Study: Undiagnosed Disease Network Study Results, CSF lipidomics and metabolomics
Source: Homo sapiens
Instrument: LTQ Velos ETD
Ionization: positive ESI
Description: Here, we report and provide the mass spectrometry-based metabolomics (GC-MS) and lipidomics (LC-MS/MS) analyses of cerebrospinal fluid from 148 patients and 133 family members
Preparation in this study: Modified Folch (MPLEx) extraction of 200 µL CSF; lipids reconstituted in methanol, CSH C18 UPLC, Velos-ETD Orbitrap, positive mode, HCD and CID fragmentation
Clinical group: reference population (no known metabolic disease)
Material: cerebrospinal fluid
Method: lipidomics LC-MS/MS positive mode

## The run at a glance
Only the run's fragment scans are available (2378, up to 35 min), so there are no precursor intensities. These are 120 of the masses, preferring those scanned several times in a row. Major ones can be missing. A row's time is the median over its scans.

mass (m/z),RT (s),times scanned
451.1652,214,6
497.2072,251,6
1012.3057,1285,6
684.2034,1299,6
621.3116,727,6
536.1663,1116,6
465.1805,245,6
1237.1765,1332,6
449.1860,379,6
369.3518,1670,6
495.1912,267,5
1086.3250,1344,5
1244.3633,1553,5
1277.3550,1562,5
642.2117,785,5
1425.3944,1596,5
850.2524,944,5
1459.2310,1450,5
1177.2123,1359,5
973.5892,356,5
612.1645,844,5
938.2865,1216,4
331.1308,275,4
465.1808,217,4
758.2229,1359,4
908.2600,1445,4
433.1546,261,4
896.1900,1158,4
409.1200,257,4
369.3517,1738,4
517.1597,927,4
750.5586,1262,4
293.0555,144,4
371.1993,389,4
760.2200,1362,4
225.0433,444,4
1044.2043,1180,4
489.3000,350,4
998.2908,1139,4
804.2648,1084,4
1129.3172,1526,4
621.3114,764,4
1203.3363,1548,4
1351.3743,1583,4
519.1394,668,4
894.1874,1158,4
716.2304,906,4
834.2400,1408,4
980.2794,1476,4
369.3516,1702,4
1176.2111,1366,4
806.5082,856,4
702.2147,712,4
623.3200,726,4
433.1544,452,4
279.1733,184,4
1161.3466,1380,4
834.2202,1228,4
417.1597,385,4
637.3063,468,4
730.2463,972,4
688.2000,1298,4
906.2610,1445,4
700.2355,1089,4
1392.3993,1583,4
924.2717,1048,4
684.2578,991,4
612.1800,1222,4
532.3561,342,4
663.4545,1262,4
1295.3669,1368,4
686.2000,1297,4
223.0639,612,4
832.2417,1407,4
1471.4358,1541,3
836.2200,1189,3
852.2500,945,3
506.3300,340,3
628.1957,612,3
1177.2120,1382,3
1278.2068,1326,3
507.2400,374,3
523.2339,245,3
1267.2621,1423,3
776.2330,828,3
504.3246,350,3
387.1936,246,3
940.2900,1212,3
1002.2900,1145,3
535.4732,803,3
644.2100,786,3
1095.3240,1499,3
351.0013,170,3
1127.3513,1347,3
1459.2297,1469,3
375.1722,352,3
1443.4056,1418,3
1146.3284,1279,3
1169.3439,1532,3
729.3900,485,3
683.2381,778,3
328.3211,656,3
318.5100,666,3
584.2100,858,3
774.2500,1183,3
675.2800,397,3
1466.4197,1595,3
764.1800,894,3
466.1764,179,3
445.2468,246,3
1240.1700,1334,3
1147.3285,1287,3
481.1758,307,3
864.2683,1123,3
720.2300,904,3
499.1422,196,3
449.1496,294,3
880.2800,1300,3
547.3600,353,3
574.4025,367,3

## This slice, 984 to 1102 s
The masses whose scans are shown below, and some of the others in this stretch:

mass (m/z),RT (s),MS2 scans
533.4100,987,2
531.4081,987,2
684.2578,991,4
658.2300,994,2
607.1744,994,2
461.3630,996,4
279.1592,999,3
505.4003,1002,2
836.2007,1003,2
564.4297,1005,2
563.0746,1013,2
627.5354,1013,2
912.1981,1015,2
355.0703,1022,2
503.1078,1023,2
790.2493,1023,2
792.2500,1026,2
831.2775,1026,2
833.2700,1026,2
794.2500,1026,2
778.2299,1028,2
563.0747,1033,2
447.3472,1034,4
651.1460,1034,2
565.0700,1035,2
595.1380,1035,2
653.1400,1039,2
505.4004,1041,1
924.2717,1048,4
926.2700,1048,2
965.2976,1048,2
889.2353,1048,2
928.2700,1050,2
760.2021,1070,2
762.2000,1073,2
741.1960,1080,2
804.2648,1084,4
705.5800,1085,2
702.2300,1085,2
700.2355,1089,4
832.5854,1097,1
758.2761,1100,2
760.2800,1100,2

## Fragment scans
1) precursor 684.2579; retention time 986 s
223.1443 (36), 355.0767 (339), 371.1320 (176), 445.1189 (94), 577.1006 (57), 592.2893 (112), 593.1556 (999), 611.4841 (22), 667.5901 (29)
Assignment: Reads as siloxane background ion. A better scan would help confirm this. Confidence 0.93.

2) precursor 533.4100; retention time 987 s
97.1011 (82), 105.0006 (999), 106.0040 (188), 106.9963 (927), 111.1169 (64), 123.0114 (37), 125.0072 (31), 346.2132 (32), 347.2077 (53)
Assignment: By mass alone: 111.1169 C8H15+, 97.1011 C7H13+. No formula scored well. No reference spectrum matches.

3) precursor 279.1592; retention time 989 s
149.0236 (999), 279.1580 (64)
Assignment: C16H23O4+; most likely C16H22O4 as [M+H]+. No structure assigned. Confidence 0.83. Likely class: Benzene and substituted derivatives.
Structure candidates for C16H22O4 [M+H]+, most likely first: Octyl hydrogen phthalate, CCCCCCCCOC(=O)c1ccccc1C(=O)O (0.32); Dibutyl phthalate, CCCCOC(=O)c1ccccc1C(=O)OCCCC (0.07); Diisobutyl phthalate, CC(C)COC(=O)c1ccccc1C(=O)OCC(C)C (0.06); other (0.55)
Annotated peaks: 149.0236: C8H5O3+; 279.1580: C16H23O4+ precursor

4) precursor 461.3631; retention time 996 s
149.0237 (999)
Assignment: C29H49O4+; most likely C29H48O4 as [M+H]+. No structure assigned. Confidence 0.97. Likely class: Benzene and substituted derivatives.
Structure candidates for C29H48O4 [M+H]+, most likely first: 1-O-decyl 2-O-undecyl benzene-1,2-dicarboxylate, CCCCCCCCCCCOC(=O)c1ccccc1C(=O)OCCCCCCCCCC (0.25); CCCCCCCCCCCCCCOC(=O)c1ccccc1C(=O)OC(C(C)C)C(C)C (0.04); 2-O-heptan-2-yl 1-O-tetradecyl benzene-1,2-dicarboxylate, CCCCCCCCCCCCCCOC(=O)c1ccccc1C(=O)OC(C)CCCCC (0.03); 1-O-decyl 2-O-(9-methyldecyl) benzene-1,2-dicarboxylate, CCCCCCCCCCOC(=O)c1ccccc1C(=O)OCCCCCCCCC(C)C (0.03); other (0.65)
Annotated peaks: 149.0237: C8H5O3+

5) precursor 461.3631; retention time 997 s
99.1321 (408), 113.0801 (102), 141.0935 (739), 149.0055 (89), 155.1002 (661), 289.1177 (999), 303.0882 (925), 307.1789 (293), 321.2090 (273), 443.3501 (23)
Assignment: Ion formula C29H49O4+; adduct and structure open. A better scan would help confirm this. Much of the strong signal is not assigned to this ion.

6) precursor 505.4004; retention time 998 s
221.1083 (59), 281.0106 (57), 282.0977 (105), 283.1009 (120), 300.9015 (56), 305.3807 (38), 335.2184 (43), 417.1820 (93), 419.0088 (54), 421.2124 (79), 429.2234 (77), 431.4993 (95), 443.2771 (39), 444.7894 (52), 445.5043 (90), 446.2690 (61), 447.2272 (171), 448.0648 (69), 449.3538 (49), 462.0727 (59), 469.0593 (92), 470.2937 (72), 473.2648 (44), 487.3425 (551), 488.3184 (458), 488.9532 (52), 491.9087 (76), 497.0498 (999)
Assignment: Ion formula probably C30H53N2O4+. A better scan would help confirm this. Much of the strong signal is not assigned to this ion.

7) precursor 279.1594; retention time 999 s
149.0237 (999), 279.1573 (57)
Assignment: Tentatively Dibutyl phthalate, CCCCOC(=O)c1ccccc1C(=O)OCCCC or a related isomer (C16H22O4, [M+H]+). Confidence 0.52.
Annotated peaks: 149.0237: C8H5O3+; 279.1573: C16H23O4+ precursor

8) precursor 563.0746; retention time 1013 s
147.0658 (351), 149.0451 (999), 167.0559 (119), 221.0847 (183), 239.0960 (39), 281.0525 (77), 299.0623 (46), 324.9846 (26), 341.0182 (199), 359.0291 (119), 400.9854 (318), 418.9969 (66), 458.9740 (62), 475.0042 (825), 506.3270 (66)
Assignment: Reads as siloxane background ion. Confidence 0.95.

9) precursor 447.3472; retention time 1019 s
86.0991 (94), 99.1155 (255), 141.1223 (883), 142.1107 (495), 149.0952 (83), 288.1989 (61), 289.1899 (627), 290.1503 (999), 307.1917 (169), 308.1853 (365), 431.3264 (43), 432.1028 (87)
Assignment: Ion formula probably C28H47O4+. Much of the strong signal is not assigned to this ion.

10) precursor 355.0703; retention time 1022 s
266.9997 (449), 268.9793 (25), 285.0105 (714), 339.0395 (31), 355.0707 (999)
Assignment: Reads as siloxane background ion. Confidence 0.95.

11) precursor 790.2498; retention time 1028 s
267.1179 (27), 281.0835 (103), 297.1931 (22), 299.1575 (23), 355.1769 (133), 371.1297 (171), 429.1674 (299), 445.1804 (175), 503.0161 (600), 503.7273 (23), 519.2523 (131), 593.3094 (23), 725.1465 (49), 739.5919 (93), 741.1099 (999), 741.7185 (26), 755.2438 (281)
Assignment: Reads as siloxane background ion. A better scan would help confirm this. Confidence 0.93.

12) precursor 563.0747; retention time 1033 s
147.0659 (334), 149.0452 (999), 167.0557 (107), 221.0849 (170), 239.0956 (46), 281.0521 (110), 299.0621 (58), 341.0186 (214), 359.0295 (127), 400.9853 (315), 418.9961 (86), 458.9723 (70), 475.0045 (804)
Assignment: Reads as siloxane background ion. Confidence 0.95.

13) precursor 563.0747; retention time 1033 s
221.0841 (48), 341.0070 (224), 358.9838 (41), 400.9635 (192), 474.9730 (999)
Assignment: Reads as inorganic or metal-containing ion. A better scan would help confirm this. Confidence 0.78.

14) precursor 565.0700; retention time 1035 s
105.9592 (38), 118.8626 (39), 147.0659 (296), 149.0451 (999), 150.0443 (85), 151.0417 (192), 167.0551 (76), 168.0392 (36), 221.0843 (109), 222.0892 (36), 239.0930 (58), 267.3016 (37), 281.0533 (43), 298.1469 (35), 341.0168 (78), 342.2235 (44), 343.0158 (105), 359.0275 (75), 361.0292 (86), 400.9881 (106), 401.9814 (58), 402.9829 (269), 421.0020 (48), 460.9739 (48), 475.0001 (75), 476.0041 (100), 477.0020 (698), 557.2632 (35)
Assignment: Reads as siloxane background ion. Confidence 0.95.

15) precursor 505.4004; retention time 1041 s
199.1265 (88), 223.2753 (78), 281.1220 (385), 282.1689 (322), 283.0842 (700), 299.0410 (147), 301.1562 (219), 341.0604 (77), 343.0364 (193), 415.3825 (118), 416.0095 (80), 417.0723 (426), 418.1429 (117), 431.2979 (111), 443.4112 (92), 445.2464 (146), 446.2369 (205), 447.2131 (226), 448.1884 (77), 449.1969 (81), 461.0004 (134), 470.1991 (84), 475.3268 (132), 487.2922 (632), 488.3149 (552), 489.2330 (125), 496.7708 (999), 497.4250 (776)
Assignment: Ion formula probably C30H53N2O4+. A better scan would help confirm this. Much of the strong signal is not assigned to this ion.

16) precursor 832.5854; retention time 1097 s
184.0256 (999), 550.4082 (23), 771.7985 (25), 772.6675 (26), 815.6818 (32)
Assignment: Ion formula probably C48H83NO8P+. A better scan would help confirm this.

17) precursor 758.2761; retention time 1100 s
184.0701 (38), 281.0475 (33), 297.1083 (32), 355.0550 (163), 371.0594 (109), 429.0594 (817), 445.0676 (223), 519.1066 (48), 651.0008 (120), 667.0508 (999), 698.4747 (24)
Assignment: Reads as siloxane background ion. A better scan would help confirm this. Confidence 0.93.

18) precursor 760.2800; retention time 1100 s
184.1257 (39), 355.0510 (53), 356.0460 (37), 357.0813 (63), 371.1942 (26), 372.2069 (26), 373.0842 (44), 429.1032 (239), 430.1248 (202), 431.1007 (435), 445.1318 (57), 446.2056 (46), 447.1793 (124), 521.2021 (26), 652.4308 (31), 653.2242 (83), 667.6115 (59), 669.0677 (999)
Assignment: Reads as siloxane background ion. A better scan would help confirm this. Confidence 0.93.

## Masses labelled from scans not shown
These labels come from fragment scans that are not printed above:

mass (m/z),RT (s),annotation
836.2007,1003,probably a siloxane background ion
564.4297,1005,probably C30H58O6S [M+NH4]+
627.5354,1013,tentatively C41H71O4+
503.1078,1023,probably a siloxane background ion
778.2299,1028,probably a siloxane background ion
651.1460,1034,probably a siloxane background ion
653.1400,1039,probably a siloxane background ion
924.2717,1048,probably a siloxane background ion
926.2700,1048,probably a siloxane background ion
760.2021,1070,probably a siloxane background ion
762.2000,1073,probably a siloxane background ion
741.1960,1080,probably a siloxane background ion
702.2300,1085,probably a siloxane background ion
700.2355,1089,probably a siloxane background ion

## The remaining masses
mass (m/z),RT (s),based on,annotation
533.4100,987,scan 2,unassigned
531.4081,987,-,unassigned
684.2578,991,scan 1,probably a siloxane background ion
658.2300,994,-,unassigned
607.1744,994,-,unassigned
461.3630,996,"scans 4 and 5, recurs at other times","probably C29H48O4 [M+H]+ (perhaps background, or a peak's tail)"
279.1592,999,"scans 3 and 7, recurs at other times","tentatively Dibutyl phthalate or an isomer, C16H22O4 [M+H]+, usually a lab contaminant (perhaps background, or a peak's tail)"
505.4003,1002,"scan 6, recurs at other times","tentatively C30H53N2O4+ (the spectrum may be mixed) (perhaps background, or a peak's tail)"
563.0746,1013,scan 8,probably a siloxane background ion
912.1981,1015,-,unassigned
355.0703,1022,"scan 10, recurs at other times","probably a siloxane background ion (perhaps background, or a peak's tail)"
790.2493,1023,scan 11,probably a siloxane background ion
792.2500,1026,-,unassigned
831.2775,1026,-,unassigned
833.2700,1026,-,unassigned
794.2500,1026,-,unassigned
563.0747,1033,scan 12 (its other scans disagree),probably a siloxane background ion
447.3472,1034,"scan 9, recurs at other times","tentatively C28H47O4+ (the spectrum may be mixed) (perhaps background, or a peak's tail)"
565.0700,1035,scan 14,probably a siloxane background ion
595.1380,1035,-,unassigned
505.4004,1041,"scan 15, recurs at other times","tentatively C30H53N2O4+ (the spectrum may be mixed) (perhaps background, or a peak's tail)"
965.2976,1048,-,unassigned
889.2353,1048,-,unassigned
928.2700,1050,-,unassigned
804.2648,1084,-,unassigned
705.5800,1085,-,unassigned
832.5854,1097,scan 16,tentatively C48H83NO8P+
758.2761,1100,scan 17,probably a siloxane background ion
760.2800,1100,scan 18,probably a siloxane background ion